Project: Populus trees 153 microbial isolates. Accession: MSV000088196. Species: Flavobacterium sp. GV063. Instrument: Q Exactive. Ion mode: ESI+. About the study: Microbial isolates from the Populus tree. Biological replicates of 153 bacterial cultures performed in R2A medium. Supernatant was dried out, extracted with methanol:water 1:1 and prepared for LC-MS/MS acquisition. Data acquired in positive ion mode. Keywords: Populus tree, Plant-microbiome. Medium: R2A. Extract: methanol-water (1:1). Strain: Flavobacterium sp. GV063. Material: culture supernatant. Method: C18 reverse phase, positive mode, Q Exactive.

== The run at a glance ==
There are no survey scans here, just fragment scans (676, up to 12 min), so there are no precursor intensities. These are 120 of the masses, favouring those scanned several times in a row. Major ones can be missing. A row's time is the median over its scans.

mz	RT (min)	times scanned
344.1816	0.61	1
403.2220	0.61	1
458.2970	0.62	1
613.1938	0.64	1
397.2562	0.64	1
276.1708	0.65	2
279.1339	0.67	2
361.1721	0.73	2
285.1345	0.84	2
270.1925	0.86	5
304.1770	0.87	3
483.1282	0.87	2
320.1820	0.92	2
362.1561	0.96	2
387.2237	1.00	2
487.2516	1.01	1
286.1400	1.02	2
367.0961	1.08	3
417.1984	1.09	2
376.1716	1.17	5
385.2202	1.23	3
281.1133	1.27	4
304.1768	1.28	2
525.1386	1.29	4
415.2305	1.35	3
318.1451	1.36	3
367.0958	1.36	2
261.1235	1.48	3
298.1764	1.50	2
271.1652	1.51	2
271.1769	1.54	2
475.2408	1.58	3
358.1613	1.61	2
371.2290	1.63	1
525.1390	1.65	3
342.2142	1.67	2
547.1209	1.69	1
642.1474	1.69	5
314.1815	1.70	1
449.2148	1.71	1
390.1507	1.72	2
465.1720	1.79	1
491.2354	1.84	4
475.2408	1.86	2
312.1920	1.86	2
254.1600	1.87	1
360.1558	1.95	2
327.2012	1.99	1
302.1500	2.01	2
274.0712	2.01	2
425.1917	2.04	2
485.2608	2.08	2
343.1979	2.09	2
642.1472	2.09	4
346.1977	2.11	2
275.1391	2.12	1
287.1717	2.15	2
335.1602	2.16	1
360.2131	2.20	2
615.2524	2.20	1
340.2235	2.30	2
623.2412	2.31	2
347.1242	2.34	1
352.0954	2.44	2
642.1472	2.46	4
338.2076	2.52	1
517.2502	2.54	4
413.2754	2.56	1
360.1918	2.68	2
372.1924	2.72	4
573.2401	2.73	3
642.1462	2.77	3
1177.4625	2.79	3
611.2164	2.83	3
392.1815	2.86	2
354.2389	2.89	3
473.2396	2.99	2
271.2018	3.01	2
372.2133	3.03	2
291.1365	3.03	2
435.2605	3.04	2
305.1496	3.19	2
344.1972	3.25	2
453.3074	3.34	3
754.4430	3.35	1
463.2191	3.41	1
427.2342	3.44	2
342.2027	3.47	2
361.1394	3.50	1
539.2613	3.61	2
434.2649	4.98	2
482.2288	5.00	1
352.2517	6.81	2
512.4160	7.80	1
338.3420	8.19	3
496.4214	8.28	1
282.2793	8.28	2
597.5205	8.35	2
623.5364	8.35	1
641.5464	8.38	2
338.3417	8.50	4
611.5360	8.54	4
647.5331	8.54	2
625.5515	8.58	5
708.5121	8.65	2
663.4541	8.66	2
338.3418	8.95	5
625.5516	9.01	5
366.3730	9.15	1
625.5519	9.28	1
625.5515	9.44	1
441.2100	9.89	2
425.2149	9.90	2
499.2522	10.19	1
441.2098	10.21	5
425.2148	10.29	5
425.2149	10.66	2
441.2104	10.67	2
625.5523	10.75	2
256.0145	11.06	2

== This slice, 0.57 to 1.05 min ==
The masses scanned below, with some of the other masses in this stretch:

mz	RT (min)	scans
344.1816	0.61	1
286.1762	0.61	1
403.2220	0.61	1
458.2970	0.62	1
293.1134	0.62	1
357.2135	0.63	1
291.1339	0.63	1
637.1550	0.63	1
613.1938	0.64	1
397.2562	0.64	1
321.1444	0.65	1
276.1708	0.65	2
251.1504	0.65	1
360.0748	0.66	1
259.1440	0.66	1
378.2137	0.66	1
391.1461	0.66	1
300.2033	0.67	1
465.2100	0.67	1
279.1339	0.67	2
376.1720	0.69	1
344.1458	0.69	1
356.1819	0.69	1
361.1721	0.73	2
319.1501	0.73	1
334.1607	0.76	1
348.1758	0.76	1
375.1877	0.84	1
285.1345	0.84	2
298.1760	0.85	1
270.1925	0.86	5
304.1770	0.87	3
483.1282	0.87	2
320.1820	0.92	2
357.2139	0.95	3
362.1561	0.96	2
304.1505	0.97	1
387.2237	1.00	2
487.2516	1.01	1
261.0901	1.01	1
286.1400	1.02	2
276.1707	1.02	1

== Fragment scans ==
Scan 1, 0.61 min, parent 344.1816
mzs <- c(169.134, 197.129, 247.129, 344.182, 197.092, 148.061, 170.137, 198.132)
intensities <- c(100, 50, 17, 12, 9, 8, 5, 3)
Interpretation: Tentatively Pro-Val-Glu, CC(C)C(NC(=O)C1CCCN1)C(=O)NC(CCC(=O)O)C(=O)O or a related isomer (C15H25N3O6, [M+H]+).
Peaks:
  m/z 148.061 C5H10NO4+
  m/z 169.134 C9H17N2O+
  m/z 197.092 C9H13N2O3+
  m/z 197.129 C10H17N2O2+
  m/z 247.129 C10H19N2O5+
  m/z 344.182 precursor

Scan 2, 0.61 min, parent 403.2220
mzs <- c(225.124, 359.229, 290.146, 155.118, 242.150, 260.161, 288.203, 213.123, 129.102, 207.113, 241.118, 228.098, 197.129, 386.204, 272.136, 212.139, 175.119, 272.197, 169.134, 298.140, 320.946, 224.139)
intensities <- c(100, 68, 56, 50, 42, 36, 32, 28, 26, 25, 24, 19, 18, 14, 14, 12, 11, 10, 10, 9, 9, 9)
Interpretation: Fragments with one fitting formula: 169.134 C9H17N2O+, 155.118 C8H15N2O+, 129.102 C6H13N2O+. No confident formula. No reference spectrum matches.

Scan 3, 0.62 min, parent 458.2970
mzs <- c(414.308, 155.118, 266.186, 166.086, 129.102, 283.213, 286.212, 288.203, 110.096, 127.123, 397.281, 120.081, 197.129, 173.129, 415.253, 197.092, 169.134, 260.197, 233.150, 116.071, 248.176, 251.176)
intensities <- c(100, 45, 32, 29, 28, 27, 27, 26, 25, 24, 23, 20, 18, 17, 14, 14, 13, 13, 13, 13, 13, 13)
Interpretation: Best ion formula, uncertain: C21H40N5O6+.
Peaks:
  m/z 110.096 C7H12N+
  m/z 116.071 C5H10NO2+
  m/z 120.081 C8H10N+
  m/z 127.123 C7H15N2+
  m/z 129.102 C6H13N2O+
  m/z 155.118 C8H15N2O+
  m/z 166.086 C9H12NO2+
  m/z 169.134 C9H17N2O+
  m/z 173.129 C8H17N2O2+
  m/z 197.092 C9H13N2O3+
  m/z 197.129 C10H17N2O2+
  m/z 233.150 C10H21N2O4+
  m/z 248.176 C14H22N3O+
  m/z 251.176 C14H23N2O2+
  m/z 260.197 C12H26N3O3+
  m/z 266.186 C14H24N3O2+
  m/z 283.213 C14H27N4O2+
  m/z 286.212 C14H28N3O3+
  m/z 288.203 C12H26N5O3+
  m/z 397.281 C20H37N4O4+
  m/z 414.308 C20H40N5O4+

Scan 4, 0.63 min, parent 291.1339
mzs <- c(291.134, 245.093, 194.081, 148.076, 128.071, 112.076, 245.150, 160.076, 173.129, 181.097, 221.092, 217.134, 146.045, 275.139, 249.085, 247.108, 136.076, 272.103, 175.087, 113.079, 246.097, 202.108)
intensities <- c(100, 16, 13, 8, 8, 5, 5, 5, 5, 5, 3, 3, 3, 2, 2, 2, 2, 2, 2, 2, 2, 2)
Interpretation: C15H19N2O4+; most likely C15H18N2O4 as [M+H]+. No structure assigned.
Peaks:
  m/z 112.076 C6H10NO+
  m/z 128.071 C6H10NO2+
  m/z 136.076 C8H10NO+
  m/z 146.045 C5H8NO4+
  m/z 148.076 C9H10NO+
  m/z 160.076 C10H10NO+
  m/z 175.087 C10H11N2O+
  m/z 181.097 C9H13N2O2+
  m/z 194.081 C10H12NO3+
  m/z 202.108 C9H16NO4+
  m/z 217.134 C13H17N2O+
  m/z 221.092 C11H13N2O3+
  m/z 245.093 C13H13N2O3+
  m/z 247.108 C13H15N2O3+
  m/z 291.134 precursor
Possible structures for C15H18N2O4 [M+H]+ (probability):
  2-(butanoylamino)-3-(5-hydroxy-1H-indol-3-yl)propanoic acid, CCCC(=O)NC(Cc1c[nH]c2ccc(O)cc12)C(=O)O 43%
  none of these 57%

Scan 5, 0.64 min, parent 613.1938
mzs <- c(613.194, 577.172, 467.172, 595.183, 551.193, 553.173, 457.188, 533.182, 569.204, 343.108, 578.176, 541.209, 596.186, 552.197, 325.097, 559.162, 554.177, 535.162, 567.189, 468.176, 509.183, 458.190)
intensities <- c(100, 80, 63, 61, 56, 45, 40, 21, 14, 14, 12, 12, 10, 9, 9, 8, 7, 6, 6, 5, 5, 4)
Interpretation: Mass differences fit H2O to 595.183, 2 H2O to 577.172, CO2 to 569.204, C2H4O2 to 553.173. Candidate ion formulas, none certain: C35H28F3N2O5+ 0.25; C29H30FN4O10+ 0.25; C27H32F3N4O7S+ 0.25. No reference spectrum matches.

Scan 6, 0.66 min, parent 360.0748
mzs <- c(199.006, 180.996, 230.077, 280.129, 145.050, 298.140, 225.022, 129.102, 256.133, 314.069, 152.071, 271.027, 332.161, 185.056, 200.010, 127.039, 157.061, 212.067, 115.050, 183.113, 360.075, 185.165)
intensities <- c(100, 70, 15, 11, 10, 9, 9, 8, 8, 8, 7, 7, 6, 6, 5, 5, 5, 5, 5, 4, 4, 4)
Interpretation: Best ion formula, uncertain: C14H18NO8S+.
Peaks:
  m/z 127.039 C6H7O3+
  m/z 145.050 C6H9O4+
  m/z 152.071 C8H10NO2+
  m/z 180.996 C8H5O3S+
  m/z 199.006 C8H7O4S+
  m/z 225.022 C10H9O4S+
  m/z 271.027 C11H11O6S+
  m/z 314.069 C13H16NO6S+
  m/z 360.075 precursor

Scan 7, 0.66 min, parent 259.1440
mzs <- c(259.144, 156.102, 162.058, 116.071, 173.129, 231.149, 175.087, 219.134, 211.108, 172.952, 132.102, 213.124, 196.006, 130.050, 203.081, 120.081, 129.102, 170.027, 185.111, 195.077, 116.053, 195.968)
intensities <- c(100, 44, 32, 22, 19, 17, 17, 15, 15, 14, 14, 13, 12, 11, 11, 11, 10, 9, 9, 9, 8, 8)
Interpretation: The ion is C15H19N2O2+. This ion alone may not settle the call.

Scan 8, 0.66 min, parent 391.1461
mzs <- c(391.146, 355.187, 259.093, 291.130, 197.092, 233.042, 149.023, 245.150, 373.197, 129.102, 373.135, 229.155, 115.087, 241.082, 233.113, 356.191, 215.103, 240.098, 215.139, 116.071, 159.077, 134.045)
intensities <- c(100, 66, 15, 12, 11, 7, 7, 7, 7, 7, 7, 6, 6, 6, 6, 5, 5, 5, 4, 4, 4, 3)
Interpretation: Mass differences fit H2O to 373.135. Fragments with one fitting formula: 159.077 C6H11N2O3+, 129.102 C6H13N2O+, 116.071 C5H10NO2+, 115.087 C5H11N2O+. No confident formula. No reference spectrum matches.

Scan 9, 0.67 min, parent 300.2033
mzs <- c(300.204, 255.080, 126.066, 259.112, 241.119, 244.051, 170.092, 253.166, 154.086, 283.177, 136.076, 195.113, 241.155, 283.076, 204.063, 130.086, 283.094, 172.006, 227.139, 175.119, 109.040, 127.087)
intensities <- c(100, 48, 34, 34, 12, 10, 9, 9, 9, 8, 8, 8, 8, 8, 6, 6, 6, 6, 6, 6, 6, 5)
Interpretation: Mass differences fit NH3 to 283.177. Fragments with one fitting formula: 170.092 C7H12N3O2+, 136.076 C8H10NO+, 127.087 C6H11N2O+, 126.066 C5H8N3O+, 109.040 C5H5N2O+. Commonly read as 136.076 (tyrosine immonium), though other structures fit. No confident formula. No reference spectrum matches.

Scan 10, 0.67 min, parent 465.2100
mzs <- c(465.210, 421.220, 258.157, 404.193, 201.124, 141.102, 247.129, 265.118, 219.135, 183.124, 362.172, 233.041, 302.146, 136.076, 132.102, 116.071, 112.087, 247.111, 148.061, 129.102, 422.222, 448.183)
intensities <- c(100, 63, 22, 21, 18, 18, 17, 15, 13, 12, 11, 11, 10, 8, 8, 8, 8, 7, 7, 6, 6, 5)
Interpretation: C20H29N6O7+; most likely C20H28N6O7 as [M+H]+. No structure assigned.
Peaks:
  m/z 112.087 C5H10N3+
  m/z 116.071 C5H10NO2+
  m/z 129.102 C6H13N2O+
  m/z 132.102 C6H14NO2+
  m/z 136.076 C8H10NO+
  m/z 141.102 C7H13N2O+
  m/z 148.061 C5H10NO4+
  m/z 183.124 C8H15N4O+
  m/z 201.124 C9H17N2O3+
  m/z 247.129 C10H19N2O5+
  m/z 258.157 C10H20N5O3+
  m/z 265.118 C13H17N2O4+
  m/z 302.146 C11H20N5O5+
  m/z 362.172 C18H24N3O5+
  m/z 404.193 C19H26N5O5+
  m/z 421.220 C19H29N6O5+
  m/z 448.183 C20H26N5O7+
  m/z 465.210 precursor

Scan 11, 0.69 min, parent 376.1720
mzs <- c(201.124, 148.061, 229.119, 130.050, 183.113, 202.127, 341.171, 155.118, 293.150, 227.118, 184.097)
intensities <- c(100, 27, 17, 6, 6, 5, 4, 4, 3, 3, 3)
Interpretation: C15H26N3O8+; most likely C15H25N3O8 as [M+H]+. No structure assigned.
Peaks:
  m/z 130.050 C5H8NO3+
  m/z 148.061 C5H10NO4+
  m/z 155.118 C8H15N2O+
  m/z 183.113 C9H15N2O2+
  m/z 201.124 C9H17N2O3+
  m/z 229.119 C10H17N2O4+
Possible structures for C15H25N3O8 [M+H]+ (probability):
  Asp-Ile-Glu, CCC(C)C(NC(=O)C(N)CC(=O)O)C(=O)NC(CCC(=O)O)C(=O)O 11%
  Asp-Leu-Glu, CC(C)CC(NC(=O)C(N)CC(=O)O)C(=O)NC(CCC(=O)O)C(=O)O 9%
  CC(C)CC(NC(=O)CC(N)C(=O)O)C(=O)NC(CCC(=O)O)C(=O)O (in silico) 4%
  none of these 76%

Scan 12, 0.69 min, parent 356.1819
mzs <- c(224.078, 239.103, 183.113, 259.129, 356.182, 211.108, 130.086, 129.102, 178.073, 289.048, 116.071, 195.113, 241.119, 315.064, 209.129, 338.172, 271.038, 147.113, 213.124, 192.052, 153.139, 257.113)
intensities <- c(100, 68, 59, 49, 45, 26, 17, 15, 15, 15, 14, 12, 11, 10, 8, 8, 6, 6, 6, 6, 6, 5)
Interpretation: C16H26N3O6+; most likely C16H25N3O6 as [M+H]+. No structure assigned.
Peaks:
  m/z 116.071 C5H10NO2+
  m/z 129.102 C6H13N2O+
  m/z 130.086 C6H12NO2+
  m/z 147.113 C6H15N2O2+
  m/z 153.139 C9H17N2+
  m/z 183.113 C9H15N2O2+
  m/z 195.113 C10H15N2O2+
  m/z 209.129 C11H17N2O2+
  m/z 211.108 C10H15N2O3+
  m/z 213.124 C10H17N2O3+
  m/z 239.103 C11H15N2O4+
  m/z 241.119 C11H17N2O4+
  m/z 257.113 C11H17N2O5+
  m/z 259.129 C11H19N2O5+
  m/z 338.172 C16H24N3O5+
  m/z 356.182 precursor

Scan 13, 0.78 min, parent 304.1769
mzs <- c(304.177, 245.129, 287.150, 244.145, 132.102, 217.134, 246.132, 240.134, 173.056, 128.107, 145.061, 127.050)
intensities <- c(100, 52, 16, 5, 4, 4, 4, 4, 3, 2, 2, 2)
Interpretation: Tentatively N=C(N)NCCCC1NC(=O)C(Cc2ccccc2)NC1=O or a related isomer (C15H21N5O2, [M+H]+). Likely class: Carboxylic acids and derivatives.
Peaks:
  m/z 128.107 C7H14NO+
  m/z 132.102 C6H14NO2+
  m/z 217.134 C13H17N2O+
  m/z 244.145 C14H18N3O+
  m/z 245.129 C14H17N2O2+
  m/z 287.150 C15H19N4O2+
  m/z 304.177 precursor

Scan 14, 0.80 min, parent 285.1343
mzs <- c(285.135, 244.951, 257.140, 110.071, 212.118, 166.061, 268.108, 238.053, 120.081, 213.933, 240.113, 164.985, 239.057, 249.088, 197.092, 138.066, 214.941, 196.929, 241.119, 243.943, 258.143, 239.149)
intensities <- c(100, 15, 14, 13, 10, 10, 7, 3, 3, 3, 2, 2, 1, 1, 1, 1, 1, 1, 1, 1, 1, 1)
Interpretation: The ion is C15H17N4O2+. Likely class: Carboxylic acids and derivatives.
Peaks:
  m/z 110.071 C5H8N3+
  m/z 120.081 C8H10N+
  m/z 138.066 C6H8N3O+
  m/z 166.061 C7H8N3O2+
  m/z 212.118 C13H14N3+
  m/z 240.113 C14H14N3O+
  m/z 257.140 C14H17N4O+
  m/z 268.108 C15H14N3O2+
  m/z 285.135 precursor

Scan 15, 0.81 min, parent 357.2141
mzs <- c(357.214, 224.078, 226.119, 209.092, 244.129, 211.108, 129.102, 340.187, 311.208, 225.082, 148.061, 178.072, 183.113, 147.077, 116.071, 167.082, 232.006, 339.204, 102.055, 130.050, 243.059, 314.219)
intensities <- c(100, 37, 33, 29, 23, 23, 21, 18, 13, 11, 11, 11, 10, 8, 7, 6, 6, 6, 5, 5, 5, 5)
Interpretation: Best ion formula, uncertain: C16H29N4O5+. A better scan would help confirm this.
Peaks:
  m/z 102.055 C4H8NO2+
  m/z 116.071 C5H10NO2+
  m/z 129.102 C6H13N2O+
  m/z 130.050 C5H8NO3+
  m/z 147.077 C5H11N2O3+
  m/z 148.061 C5H10NO4+
  m/z 167.082 C8H11N2O2+
  m/z 183.113 C9H15N2O2+
  m/z 209.092 C10H13N2O3+
  m/z 211.108 C10H15N2O3+
  m/z 226.119 C10H16N3O3+
  m/z 244.129 C10H18N3O4+
  m/z 311.208 C15H27N4O3+
  m/z 339.204 C16H27N4O4+
  m/z 340.187 C16H26N3O5+
  m/z 357.214 precursor

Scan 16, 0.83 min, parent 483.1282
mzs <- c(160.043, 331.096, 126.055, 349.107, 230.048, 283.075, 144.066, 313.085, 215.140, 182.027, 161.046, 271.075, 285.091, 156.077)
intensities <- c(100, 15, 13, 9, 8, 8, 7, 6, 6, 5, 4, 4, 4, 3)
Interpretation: Fragments with one fitting formula: 144.066 C6H10NO3+, 126.055 C6H8NO2+. No confident formula. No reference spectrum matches.

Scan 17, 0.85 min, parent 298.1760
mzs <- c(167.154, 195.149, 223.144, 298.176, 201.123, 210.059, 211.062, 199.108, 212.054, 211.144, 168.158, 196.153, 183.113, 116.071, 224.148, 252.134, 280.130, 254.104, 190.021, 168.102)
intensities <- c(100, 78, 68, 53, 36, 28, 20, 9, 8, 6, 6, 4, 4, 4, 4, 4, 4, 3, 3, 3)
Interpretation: Best ion formula, uncertain: C14H24N3O4+.
Peaks:
  m/z 167.154 C10H19N2+
  m/z 183.113 C9H15N2O2+
  m/z 195.149 C11H19N2O+
  m/z 199.108 C9H15N2O3+
  m/z 201.123 C9H17N2O3+
  m/z 211.144 C11H19N2O2+
  m/z 223.144 C12H19N2O2+
  m/z 298.176 precursor

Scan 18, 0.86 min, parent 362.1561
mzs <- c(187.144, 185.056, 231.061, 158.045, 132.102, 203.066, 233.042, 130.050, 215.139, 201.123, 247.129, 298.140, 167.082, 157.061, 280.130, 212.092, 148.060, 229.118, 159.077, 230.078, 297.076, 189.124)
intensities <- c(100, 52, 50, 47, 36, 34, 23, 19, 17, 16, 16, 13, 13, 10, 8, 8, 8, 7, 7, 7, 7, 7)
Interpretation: C14H24N3O8+; most likely C14H23N3O8 as [M+H]+. No structure assigned.
Peaks:
  m/z 130.050 C5H8NO3+
  m/z 132.102 C6H14NO2+
  m/z 148.060 C5H10NO4+
  m/z 157.061 C6H9N2O3+
  m/z 158.045 C6H8NO4+
  m/z 159.077 C6H11N2O3+
  m/z 167.082 C8H11N2O2+
  m/z 185.056 C7H9N2O4+
  m/z 187.144 C9H19N2O2+
  m/z 189.124 C8H17N2O3+
  m/z 201.123 C9H17N2O3+
  m/z 203.066 C7H11N2O5+
  m/z 212.092 C10H14NO4+
  m/z 215.139 C10H19N2O3+
  m/z 229.118 C10H17N2O4+
  m/z 230.078 C8H12N3O5+
  m/z 231.061 C8H11N2O6+
  m/z 233.042 C7H9N2O7+
  m/z 247.129 C10H19N2O5+
  m/z 280.130 C13H18N3O4+
  m/z 298.140 C13H20N3O5+
Possible structures for C14H23N3O8 [M+H]+ (probability):
  Asp-Asp-Ile, CCC(C)C(NC(=O)C(CC(=O)O)NC(=O)C(N)CC(=O)O)C(=O)O 12%
  Asp-Asp-Leu, CC(C)CC(NC(=O)C(CC(=O)O)NC(=O)C(N)CC(=O)O)C(=O)O 7%
  none of these 81%

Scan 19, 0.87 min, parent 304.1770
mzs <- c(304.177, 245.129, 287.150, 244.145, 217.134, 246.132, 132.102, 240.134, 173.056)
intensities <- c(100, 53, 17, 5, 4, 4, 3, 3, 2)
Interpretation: Tentatively N=C(N)NCCCC1NC(=O)C(Cc2ccccc2)NC1=O or a related isomer (C15H21N5O2, [M+H]+). Likely class: Carboxylic acids and derivatives.
Peaks:
  m/z 132.102 C6H14NO2+
  m/z 217.134 C13H17N2O+
  m/z 244.145 C14H18N3O+
  m/z 245.129 C14H17N2O2+
  m/z 287.150 C15H19N4O2+
  m/z 304.177 precursor

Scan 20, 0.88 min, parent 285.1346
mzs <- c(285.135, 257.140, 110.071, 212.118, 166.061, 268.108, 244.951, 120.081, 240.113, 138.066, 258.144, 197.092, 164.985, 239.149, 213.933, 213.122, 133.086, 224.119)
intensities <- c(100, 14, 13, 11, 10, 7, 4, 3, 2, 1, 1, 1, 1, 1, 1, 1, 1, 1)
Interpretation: Tentatively CYCLO(-HIS-PHE), O=C1NC(Cc2cnc[nH]2)C(=O)NC1Cc1ccccc1 or a related isomer (C15H16N4O2, [M+H]+). Likely class: Carboxylic acids and derivatives.
Peaks:
  m/z 110.071 C5H8N3+
  m/z 120.081 C8H10N+
  m/z 138.066 C6H8N3O+
  m/z 166.061 C7H8N3O2+
  m/z 212.118 C13H14N3+
  m/z 240.113 C14H14N3O+
  m/z 257.140 C14H17N4O+
  m/z 268.108 C15H14N3O2+
  m/z 285.135 precursor

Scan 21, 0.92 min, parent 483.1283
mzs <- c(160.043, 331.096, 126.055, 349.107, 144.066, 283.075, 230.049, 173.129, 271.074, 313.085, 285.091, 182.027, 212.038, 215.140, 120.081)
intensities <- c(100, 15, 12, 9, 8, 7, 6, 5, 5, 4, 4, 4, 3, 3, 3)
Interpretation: Fragments with one fitting formula: 173.129 C8H17N2O2+, 144.066 C6H10NO3+, 126.055 C6H8NO2+. No confident formula. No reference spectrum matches.

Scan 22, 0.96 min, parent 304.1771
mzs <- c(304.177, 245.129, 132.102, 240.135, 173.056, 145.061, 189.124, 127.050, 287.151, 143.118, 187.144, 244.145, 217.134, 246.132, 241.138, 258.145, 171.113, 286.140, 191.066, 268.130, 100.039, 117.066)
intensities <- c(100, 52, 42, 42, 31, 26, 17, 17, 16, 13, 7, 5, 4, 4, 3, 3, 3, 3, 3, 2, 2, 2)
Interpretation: Tentatively N=C(N)NCCCC1NC(=O)C(Cc2ccccc2)NC1=O or a related isomer (C15H21N5O2, [M+H]+). Likely class: Carboxylic acids and derivatives.
Peaks:
  m/z 100.039 C4H6NO2+
  m/z 127.050 C5H7N2O2+
  m/z 132.102 C6H14NO2+
  m/z 143.118 C7H15N2O+
  m/z 171.113 C8H15N2O2+
  m/z 187.144 C9H19N2O2+
  m/z 217.134 C13H17N2O+
  m/z 244.145 C14H18N3O+
  m/z 245.129 C14H17N2O2+
  m/z 287.151 C15H19N4O2+
  m/z 304.177 precursor

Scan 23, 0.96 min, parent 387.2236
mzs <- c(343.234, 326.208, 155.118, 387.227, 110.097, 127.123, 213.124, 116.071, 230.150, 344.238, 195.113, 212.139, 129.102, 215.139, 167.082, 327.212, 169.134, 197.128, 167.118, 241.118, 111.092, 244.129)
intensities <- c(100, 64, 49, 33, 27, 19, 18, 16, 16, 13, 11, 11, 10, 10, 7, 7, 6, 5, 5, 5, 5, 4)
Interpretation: C17H31N4O6+; most likely C17H30N4O6 as [M+H]+. No structure assigned. A better scan would help confirm this.
Peaks:
  m/z 110.097 C7H12N+
  m/z 111.092 C6H11N2+
  m/z 116.071 C5H10NO2+
  m/z 127.123 C7H15N2+
  m/z 129.102 C6H13N2O+
  m/z 155.118 C8H15N2O+
  m/z 167.082 C8H11N2O2+
  m/z 167.118 C9H15N2O+
  m/z 169.134 C9H17N2O+
  m/z 195.113 C10H15N2O2+
  m/z 197.128 C10H17N2O2+
  m/z 212.139 C10H18N3O2+
  m/z 213.124 C10H17N2O3+
  m/z 215.139 C10H19N2O3+
  m/z 230.150 C10H20N3O3+
  m/z 241.118 C11H17N2O4+
  m/z 244.129 C10H18N3O4+
  m/z 326.208 C16H28N3O4+
  m/z 343.234 C16H31N4O4+
  m/z 387.227 precursor

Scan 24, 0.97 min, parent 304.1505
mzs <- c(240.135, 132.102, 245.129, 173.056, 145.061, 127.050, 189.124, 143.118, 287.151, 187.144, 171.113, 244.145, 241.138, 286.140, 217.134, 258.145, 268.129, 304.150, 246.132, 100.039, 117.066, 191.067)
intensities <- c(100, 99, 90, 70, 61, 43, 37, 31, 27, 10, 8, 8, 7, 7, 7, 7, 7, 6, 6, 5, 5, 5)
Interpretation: C12H22N3O6+; most likely C12H21N3O6 as [M+H]+. No structure assigned.
Peaks:
  m/z 100.039 C4H6NO2+
  m/z 117.066 C4H9N2O2+
  m/z 127.050 C5H7N2O2+
  m/z 132.102 C6H14NO2+
  m/z 143.118 C7H15N2O+
  m/z 145.061 C5H9N2O3+
  m/z 171.113 C8H15N2O2+
  m/z 173.056 C6H9N2O4+
  m/z 187.144 C9H19N2O2+
  m/z 189.124 C8H17N2O3+
  m/z 191.067 C6H11N2O5+
  m/z 240.135 C11H18N3O3+
  m/z 258.145 C11H20N3O4+
  m/z 268.129 C12H18N3O4+
  m/z 286.140 C12H20N3O5+
  m/z 304.150 precursor

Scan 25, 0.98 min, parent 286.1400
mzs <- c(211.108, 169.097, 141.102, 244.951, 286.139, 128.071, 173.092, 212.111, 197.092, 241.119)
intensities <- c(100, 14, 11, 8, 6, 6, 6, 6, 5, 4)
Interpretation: C12H20N3O5+; most likely C12H19N3O5 as [M+H]+. No structure assigned.
Peaks:
  m/z 128.071 C6H10NO2+
  m/z 141.102 C7H13N2O+
  m/z 169.097 C8H13N2O2+
  m/z 173.092 C7H13N2O3+
  m/z 197.092 C9H13N2O3+
  m/z 211.108 C10H15N2O3+
  m/z 241.119 C11H17N2O4+
  m/z 286.139 precursor

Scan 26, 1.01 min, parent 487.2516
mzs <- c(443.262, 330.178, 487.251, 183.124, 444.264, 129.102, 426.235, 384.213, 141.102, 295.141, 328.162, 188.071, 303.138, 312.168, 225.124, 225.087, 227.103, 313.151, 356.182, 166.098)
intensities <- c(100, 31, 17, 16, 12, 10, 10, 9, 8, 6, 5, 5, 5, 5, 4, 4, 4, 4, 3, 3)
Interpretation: Mass differences fit CO2 to 443.262. Fragments with one fitting formula: 141.102 C7H13N2O+, 129.102 C6H13N2O+. No confident formula. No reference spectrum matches.

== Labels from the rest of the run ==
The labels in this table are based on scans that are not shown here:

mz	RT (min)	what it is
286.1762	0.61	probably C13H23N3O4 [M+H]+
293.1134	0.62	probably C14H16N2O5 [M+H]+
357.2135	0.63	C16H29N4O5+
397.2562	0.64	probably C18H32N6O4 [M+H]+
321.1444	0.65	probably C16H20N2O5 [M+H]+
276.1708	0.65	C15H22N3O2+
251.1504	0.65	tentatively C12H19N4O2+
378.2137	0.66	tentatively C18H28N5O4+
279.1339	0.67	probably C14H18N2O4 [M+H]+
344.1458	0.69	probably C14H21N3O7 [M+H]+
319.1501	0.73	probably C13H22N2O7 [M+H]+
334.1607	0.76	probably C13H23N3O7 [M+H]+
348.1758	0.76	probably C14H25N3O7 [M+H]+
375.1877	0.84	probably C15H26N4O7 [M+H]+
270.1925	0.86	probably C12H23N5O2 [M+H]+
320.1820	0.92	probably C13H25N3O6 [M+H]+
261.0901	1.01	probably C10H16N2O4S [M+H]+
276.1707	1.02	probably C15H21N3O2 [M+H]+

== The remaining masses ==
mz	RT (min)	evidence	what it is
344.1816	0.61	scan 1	tentatively Pro-Val-Glu or an isomer, C15H25N3O6 [M+H]+
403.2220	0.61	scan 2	unlabelled
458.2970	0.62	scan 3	tentatively C21H40N5O6+
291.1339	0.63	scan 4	probably C15H18N2O4 [M+H]+
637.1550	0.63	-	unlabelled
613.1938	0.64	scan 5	unlabelled
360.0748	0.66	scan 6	tentatively C14H18NO8S+
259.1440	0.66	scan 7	probably C15H19N2O2+
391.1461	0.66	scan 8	unlabelled
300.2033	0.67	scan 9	unlabelled
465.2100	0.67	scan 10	probably C20H28N6O7 [M+H]+
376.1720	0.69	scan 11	probably C15H25N3O8 [M+H]+
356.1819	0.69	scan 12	probably C16H25N3O6 [M+H]+
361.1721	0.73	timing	probably [M+NH4]+ of the molecule that gives 344.1458 (C14H21N3O7)
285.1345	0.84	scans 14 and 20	tentatively CYCLO(-HIS-PHE) or an isomer, C15H16N4O2 [M+H]+
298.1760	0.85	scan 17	tentatively C14H24N3O4+
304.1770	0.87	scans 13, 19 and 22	tentatively N=C(N)NCCCC1NC(=O)C(Cc2ccccc2)NC1=O or an isomer, C15H21N5O2 [M+H]+
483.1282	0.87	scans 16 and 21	unlabelled
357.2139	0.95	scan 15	tentatively C16H29N4O5+
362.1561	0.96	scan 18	probably C14H23N3O8 [M+H]+
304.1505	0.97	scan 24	probably C12H21N3O6 [M+H]+
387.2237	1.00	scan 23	probably C17H30N4O6 [M+H]+
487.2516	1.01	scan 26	unlabelled
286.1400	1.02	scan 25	probably C12H19N3O5 [M+H]+

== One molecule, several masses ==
- At 0.69 min, 2 masses probably come from one molecule, C14H21N3O7: 344.1458 [M+H]+ and 361.1721 [M+NH4]+.